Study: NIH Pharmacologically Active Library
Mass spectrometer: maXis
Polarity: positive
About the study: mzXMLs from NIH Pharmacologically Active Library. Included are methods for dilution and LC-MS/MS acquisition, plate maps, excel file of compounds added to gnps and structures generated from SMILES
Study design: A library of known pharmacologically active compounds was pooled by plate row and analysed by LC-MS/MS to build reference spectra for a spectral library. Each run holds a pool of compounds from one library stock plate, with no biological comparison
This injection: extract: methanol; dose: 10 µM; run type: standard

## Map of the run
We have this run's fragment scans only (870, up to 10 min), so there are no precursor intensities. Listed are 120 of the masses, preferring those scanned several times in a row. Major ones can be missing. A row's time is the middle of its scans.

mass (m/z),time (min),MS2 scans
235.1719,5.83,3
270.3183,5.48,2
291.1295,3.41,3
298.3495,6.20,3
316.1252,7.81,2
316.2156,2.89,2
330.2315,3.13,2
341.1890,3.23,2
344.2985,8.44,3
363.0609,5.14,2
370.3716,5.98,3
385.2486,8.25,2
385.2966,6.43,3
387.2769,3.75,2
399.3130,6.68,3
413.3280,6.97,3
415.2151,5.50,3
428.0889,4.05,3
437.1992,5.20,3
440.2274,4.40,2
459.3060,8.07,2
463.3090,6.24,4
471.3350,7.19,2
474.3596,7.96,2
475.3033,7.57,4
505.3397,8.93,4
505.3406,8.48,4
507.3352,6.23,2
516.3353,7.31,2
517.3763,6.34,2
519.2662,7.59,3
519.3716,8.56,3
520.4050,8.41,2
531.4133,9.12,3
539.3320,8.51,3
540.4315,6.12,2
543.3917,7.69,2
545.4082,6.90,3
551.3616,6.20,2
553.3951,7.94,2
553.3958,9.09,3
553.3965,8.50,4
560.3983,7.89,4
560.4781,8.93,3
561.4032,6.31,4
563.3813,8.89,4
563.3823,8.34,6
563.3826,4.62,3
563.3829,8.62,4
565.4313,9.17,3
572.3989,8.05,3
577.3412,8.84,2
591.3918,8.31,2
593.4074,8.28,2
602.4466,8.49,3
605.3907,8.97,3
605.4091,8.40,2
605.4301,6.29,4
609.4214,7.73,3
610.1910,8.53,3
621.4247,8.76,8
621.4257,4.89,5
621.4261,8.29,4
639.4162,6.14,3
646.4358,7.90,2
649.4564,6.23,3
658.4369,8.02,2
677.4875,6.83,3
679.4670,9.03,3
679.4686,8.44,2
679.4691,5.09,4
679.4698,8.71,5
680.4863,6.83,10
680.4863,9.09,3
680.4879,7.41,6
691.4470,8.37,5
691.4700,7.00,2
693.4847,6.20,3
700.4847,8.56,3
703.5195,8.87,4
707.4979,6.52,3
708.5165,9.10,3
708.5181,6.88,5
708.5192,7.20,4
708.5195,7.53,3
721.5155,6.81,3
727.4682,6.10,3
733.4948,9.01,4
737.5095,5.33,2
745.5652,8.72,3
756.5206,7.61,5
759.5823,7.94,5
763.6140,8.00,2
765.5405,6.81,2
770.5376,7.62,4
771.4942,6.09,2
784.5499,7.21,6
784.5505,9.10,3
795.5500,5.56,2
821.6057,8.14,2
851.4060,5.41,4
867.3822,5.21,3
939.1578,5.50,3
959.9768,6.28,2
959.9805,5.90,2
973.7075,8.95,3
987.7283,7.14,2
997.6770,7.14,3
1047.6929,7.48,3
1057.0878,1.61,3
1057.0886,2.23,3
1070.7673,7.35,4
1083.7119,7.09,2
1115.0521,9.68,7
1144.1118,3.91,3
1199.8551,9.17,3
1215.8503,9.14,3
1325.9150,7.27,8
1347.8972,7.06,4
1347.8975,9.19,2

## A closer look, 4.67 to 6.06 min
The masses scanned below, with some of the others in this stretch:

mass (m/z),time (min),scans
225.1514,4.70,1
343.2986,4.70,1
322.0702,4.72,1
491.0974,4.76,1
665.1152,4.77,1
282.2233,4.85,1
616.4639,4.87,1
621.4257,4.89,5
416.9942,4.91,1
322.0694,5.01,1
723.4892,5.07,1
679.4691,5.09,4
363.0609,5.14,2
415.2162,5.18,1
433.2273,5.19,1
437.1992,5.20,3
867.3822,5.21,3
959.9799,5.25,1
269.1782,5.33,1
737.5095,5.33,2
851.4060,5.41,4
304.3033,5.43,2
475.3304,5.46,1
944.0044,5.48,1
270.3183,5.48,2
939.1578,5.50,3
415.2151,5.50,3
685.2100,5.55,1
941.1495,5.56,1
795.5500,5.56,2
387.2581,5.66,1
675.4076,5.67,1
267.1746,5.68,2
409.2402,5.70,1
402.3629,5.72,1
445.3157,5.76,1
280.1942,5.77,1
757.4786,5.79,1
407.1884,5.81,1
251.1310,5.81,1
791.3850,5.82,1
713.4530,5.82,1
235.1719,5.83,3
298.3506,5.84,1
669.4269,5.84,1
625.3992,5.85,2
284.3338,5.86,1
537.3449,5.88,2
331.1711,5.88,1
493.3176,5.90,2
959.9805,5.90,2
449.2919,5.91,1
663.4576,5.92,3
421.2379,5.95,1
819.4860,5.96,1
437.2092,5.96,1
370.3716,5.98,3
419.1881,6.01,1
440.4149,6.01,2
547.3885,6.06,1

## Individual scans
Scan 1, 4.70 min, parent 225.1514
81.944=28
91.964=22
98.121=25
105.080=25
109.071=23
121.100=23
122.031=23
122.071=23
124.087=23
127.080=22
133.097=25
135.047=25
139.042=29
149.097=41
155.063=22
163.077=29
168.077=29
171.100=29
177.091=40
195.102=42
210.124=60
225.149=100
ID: Best ion formula, uncertain: C13H21O3+. This scan alone may not settle the call. Much of the strong signal is not assigned to this ion.

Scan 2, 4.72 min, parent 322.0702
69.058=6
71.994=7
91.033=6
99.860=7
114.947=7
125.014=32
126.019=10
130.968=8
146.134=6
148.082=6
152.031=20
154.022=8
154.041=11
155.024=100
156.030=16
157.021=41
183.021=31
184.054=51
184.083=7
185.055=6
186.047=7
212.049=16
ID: Best structure, with high confidence: Clopidogrel, COC(=O)C(c1ccccc1Cl)N1CCc2sccc2C1 (C16H16ClNO2S, [M+H]+). Class: Carboxylic acids and derivatives.
Peak assignments:
  91.033: C4H8Cl+
  125.014: C7H6Cl+ chlorobenzyl
  152.031: C5H11ClNS+
  154.041: C8H9ClN+
  155.024: C8H8ClO+
  183.021: C9H8ClO2+ from *C(C(=O)OC)c1ccccc1Cl
Structure candidates for C16H16ClNO2S [M+H]+, most likely first:
  Clopidogrel, COC(=O)C(c1ccccc1Cl)N1CCc2sccc2C1 (0.95)
  something else (0.05)

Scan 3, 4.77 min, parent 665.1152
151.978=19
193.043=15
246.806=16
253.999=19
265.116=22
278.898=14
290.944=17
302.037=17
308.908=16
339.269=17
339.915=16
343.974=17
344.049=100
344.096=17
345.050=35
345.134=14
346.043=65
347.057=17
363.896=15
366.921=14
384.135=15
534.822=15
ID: Elutes with scan 2, and the two masses fit one molecule, C16H16ClNO2S, as [M+H]+ there and [2M+Na]+ here. The ion is then C32H32Cl2N2NaO4S2+.
Peak assignments:
  278.898: C5H2Cl2N2NaO4S+

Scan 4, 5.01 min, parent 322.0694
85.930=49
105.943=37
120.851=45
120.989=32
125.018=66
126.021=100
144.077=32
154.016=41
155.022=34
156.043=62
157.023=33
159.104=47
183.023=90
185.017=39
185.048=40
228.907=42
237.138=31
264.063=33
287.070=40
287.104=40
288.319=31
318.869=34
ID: [M+H]+ of C16H16ClNO2S; best candidate, uncertain: Clopidogrel, COC(=O)C(c1ccccc1Cl)N1CCc2sccc2C1.
Peak assignments:
  125.018: C4H10ClS+
  156.043: C10H6NO+
  183.023: C6H12ClO2S+
  185.017: C9H10ClS+
Structure candidates for C16H16ClNO2S [M+H]+, most likely first:
  Clopidogrel, COC(=O)C(c1ccccc1Cl)N1CCc2sccc2C1 (0.56)
  something else (0.44)

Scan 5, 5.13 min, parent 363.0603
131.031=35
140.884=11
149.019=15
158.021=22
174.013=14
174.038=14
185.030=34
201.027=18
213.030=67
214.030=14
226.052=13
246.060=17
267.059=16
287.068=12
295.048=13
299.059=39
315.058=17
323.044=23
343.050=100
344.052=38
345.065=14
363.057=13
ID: [M+H]+ of C15H8F6N2O2; best candidate, uncertain: O=c1[nH]c2cc(C(F)(F)F)ccc2n1-c1cc(C(F)(F)F)ccc1O.
Peak assignments:
  158.021: C7H3F3N+
  185.030: C8H4F3N2+
  267.059: C12H9F6+
  343.050: C15H8F5N2O2+
  363.057: C15H9F6N2O2+ precursor
Structure candidates for C15H8F6N2O2 [M+H]+, most likely first:
  O=c1[nH]c2cc(C(F)(F)F)ccc2n1-c1cc(C(F)(F)F)ccc1O (0.56)
  something else (0.44)

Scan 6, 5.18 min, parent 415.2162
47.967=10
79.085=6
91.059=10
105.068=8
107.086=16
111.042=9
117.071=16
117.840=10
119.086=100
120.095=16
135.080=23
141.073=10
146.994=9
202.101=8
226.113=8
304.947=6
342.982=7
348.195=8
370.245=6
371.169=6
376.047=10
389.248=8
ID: Best ion formula, uncertain: C24H32ClN2O2+.
Peak assignments:
  105.068: C8H9+
  107.086: C8H11+
  111.042: C6H7O2+
  117.071: C9H9+
  119.086: C9H11+
  135.080: C9H11O+
  146.994: C4H4ClN2O2+

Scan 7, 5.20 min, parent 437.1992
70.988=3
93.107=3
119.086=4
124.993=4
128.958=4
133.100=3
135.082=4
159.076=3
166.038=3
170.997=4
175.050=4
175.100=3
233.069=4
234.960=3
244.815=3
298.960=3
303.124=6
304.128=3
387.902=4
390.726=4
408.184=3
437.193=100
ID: Best ion formula, uncertain: C24H31ClN2NaO2+. Another ion of the same compound would help confirm this.
Peak assignments:
  119.086: C9H11+
  135.082: C9H11O+
  159.076: C9H12NaO+
  166.038: C7H10ClNNa+
  175.100: C8H16ClN2+
  304.128: C18H19NNaO2+
  437.193: C24H31ClN2NaO2+ precursor

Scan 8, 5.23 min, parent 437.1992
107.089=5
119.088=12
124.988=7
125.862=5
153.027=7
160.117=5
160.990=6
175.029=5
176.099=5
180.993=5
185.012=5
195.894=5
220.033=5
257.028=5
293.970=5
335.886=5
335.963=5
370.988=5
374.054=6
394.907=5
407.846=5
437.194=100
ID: Best ion formula, uncertain: C24H30NaO6+. Another ion of the same compound would help confirm this.

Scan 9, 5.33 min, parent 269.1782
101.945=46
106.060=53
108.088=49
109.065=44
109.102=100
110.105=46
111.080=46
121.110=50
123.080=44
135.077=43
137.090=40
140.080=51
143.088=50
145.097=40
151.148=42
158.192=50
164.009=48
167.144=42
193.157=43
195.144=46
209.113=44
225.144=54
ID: Best ion formula, uncertain: C15H25O4+. This scan alone may not settle the call. Much of the strong signal is not assigned to this ion.

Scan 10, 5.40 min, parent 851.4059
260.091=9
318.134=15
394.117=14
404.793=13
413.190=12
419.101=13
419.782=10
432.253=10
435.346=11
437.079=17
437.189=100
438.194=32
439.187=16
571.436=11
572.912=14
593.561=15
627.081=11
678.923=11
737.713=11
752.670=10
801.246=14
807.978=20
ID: Best ion formula, uncertain: C48H60NaO12+. This scan alone may not settle the call.

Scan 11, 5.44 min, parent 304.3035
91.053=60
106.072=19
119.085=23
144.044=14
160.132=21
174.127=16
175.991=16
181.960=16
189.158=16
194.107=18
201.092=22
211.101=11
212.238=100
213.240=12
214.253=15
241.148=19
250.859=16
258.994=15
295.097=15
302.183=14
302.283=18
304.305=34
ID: Best ion formula, uncertain: C21H38N+. This scan alone may not settle the call.

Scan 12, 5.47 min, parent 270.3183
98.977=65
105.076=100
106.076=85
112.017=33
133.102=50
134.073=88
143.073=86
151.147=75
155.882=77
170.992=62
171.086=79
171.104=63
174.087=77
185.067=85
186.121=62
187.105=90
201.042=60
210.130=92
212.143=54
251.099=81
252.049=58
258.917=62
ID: Best ion formula, uncertain: C18H40N+. This scan alone may not settle the call. Much of the strong signal is not assigned to this ion.

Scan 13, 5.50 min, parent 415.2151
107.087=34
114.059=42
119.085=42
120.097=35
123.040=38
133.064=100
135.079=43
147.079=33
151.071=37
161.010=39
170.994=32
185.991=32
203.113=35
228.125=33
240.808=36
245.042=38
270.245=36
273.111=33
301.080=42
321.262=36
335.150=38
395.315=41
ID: Best ion formula, uncertain: C24H31O6+. This scan alone may not settle the call. Much of the strong signal is not assigned to this ion.

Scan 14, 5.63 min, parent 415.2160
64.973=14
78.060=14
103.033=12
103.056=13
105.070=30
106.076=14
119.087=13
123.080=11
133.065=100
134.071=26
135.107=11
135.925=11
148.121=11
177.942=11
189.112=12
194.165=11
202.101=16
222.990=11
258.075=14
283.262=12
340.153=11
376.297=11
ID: Best ion formula, uncertain: C24H31O6+. This scan alone may not settle the call.
Peak assignments:
  103.056: C8H7+
  105.070: C8H9+
  119.087: C9H11+
  123.080: C8H11O+
  133.065: C9H9O+
  189.112: C9H17O4+

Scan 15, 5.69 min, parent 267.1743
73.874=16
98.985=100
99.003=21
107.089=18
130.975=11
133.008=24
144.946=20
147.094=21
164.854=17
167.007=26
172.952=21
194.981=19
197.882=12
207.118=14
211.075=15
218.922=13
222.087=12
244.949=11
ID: The ion is C12H28O4P+. This scan alone may not settle the call. Much of the strong signal is not assigned to this ion.

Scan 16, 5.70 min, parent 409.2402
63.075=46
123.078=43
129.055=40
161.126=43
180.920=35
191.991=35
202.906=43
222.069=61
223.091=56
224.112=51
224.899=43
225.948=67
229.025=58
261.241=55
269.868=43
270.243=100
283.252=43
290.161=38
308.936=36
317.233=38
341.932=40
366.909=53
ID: Best ion formula, uncertain: C24H34NaO4+. Another ion of the same compound would help confirm this. Much of the strong signal is not assigned to this ion.

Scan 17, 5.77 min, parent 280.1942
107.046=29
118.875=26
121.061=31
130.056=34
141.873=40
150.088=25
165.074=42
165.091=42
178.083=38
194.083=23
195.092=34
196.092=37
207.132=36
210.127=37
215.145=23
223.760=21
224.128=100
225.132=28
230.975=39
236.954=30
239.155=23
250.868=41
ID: Best ion formula, uncertain: C16H26NO3+. This scan alone may not settle the call. Much of the strong signal is not assigned to this ion.

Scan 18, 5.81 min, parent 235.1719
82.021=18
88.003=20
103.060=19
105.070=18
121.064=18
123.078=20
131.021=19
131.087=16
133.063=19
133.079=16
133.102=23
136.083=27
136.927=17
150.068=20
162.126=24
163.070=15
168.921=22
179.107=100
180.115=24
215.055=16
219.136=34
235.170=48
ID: Best ion formula, uncertain: C15H23O2+. This scan alone may not settle the call.

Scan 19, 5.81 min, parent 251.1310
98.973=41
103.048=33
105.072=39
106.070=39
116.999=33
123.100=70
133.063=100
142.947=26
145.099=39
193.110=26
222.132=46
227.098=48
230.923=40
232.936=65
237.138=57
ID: Best ion formula, uncertain: C14H19O4+. This scan alone may not settle the call. Much of the strong signal is not assigned to this ion.

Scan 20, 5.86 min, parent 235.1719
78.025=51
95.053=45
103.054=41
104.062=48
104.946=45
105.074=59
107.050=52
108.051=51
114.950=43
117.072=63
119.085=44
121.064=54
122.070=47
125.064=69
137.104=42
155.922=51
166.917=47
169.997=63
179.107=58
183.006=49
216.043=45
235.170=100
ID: The ion is C15H23O2+. This scan alone may not settle the call. Much of the strong signal is not assigned to this ion.

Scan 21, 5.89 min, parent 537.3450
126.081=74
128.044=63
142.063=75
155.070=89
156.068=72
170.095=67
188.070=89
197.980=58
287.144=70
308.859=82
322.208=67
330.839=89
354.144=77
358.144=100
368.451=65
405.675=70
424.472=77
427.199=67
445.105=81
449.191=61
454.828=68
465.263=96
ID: Best ion formula, uncertain: C28H50NaO8+. This scan alone may not settle the call. Much of the strong signal is not assigned to this ion.

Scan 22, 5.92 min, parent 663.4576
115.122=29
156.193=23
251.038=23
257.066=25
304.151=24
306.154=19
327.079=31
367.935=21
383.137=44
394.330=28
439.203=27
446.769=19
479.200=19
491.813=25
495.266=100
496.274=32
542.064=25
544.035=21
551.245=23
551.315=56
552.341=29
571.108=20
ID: The ion is C42H64O4P+. This scan alone may not settle the call. Much of the strong signal is not assigned to this ion.

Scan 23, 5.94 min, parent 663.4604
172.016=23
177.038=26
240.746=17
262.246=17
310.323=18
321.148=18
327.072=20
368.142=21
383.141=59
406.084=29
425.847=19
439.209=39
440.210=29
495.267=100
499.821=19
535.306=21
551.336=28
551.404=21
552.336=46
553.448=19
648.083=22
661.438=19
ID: Best ion formula, uncertain: C42H64O4P+. This scan alone may not settle the call.

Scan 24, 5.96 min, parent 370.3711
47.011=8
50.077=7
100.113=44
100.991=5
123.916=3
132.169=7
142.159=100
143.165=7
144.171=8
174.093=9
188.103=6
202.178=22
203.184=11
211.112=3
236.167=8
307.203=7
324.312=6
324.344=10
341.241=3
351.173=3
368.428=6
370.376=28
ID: Best ion formula, uncertain: C23H48NO2+. This scan alone may not settle the call.
Peak assignments:
  47.011: CH3O2+
  100.113: C6H14N+
  142.159: C9H20N+
  202.178: C11H24NO2+

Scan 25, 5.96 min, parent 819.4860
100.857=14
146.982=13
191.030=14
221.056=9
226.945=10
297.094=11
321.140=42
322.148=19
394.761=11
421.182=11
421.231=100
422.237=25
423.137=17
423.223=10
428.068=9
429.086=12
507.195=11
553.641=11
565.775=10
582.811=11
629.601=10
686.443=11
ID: Best ion formula, uncertain: C36H78NaO14P2+. This scan alone may not settle the call.

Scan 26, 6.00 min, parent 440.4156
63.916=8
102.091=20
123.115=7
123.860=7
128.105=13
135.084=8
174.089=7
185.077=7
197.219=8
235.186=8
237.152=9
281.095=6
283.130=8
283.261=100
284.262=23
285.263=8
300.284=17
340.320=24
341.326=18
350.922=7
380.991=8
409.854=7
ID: Ion C27H54NO3+, likely [M+H]+ of C27H53NO3; structure open. This scan alone may not settle the call.
Peak assignments:
  102.091: C5H12NO+
  123.115: C9H15+
  128.105: C7H14NO+
  283.261: C18H35O2+
  340.320: C21H42NO2+
Structure candidates for C27H53NO3 [M+H]+, most likely first:
  CCCCCCCCCCCCCCCC(=O)OCCN1C(C)(C)CC(O)CC1(C)C (in silico) (0.15)
  something else (0.85)

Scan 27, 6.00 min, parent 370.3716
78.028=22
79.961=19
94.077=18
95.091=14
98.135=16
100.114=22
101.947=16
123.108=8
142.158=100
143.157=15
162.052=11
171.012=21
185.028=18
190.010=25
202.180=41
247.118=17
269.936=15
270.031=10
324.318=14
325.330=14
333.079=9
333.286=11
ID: Best ion formula, uncertain: C23H48NO2+. This scan alone may not settle the call. Much of the strong signal is not assigned to this ion.

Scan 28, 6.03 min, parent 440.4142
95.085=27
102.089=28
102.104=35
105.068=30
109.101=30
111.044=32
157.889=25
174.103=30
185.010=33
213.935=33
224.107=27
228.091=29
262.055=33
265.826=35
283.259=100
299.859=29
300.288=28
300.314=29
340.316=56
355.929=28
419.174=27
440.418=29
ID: Best ion formula, uncertain: C27H54NO3+. This scan alone may not settle the call. Much of the strong signal is not assigned to this ion.

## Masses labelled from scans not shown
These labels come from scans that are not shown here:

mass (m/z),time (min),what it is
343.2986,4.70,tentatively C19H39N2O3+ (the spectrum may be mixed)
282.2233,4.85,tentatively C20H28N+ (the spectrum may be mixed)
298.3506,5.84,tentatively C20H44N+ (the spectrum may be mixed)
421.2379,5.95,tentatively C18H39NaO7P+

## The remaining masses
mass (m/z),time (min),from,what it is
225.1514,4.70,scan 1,tentatively C13H21O3+ (the spectrum may be mixed)
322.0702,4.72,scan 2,"Clopidogrel, C16H16ClNO2S [M+H]+"
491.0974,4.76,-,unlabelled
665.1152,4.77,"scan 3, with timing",probably [2M+Na]+ of the molecule that gives 322.0702 (Clopidogrel)
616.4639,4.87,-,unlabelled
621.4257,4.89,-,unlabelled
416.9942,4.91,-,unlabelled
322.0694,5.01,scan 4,"tentatively Clopidogrel, C16H16ClNO2S [M+H]+"
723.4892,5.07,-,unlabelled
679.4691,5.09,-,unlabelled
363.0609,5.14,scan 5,"tentatively O=c1[nH]c2cc(C(F)(F)F)ccc2n1-c1cc(C(F)(F)F)ccc1O, C15H8F6N2O2 [M+H]+"
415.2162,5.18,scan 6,tentatively C24H32ClN2O2+
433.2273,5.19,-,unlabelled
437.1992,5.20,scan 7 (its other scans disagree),tentatively C24H31ClN2NaO2+
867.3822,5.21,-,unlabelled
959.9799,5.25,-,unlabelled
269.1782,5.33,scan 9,tentatively C15H25O4+ (the spectrum may be mixed)
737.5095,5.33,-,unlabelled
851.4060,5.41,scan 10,tentatively C48H60NaO12+
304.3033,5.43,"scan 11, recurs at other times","tentatively C21H38N+ (perhaps background, or a peak's tail)"
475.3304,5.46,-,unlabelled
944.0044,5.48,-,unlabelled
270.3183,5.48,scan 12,tentatively C18H40N+ (the spectrum may be mixed)
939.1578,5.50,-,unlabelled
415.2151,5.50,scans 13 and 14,tentatively C24H31O6+ (the spectrum may be mixed)
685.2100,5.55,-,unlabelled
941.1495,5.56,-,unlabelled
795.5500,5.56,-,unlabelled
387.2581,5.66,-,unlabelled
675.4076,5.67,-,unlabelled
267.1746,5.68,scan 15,probably C12H28O4P+ (the spectrum may be mixed)
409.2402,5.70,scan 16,tentatively C24H34NaO4+ (the spectrum may be mixed)
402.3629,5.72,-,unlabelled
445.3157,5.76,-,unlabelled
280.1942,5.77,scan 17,tentatively C16H26NO3+ (the spectrum may be mixed)
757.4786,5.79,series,"likely a PEG-type polymer or detergent, in a series with steps of C2H4O"
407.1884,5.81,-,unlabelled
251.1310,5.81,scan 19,tentatively C14H19O4+ (the spectrum may be mixed)
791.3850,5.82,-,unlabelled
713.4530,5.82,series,"likely a PEG-type polymer or detergent, in a series with steps of C2H4O"
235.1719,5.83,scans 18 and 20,tentatively C15H23O2+
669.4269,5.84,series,"likely a PEG-type polymer or detergent, in a series with steps of C2H4O"
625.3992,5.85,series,"likely a PEG-type polymer or detergent, in a series with steps of C2H4O"
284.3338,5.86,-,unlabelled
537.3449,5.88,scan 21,"tentatively C28H50NaO8+ (the spectrum may be mixed), in a PEG-type series, so probably a contaminant"
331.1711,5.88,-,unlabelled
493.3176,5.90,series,"likely a PEG-type polymer or detergent, in a series with steps of C2H4O"
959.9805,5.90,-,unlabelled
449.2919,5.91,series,"likely a PEG-type polymer or detergent, in a series with steps of C2H4O"
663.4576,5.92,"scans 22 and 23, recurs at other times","probably C42H64O4P+ (the spectrum may be mixed) (perhaps background, or a peak's tail)"
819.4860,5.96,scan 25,tentatively C36H78NaO14P2+
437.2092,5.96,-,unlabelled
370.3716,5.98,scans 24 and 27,tentatively C23H48NO2+
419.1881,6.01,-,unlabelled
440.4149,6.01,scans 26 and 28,probably C27H53NO3 [M+H]+
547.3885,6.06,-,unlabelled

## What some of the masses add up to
- At 4.72 min, 2 masses probably come from one molecule, Clopidogrel (C16H16ClNO2S): 322.0702 [M+H]+ and 665.1152 [2M+Na]+.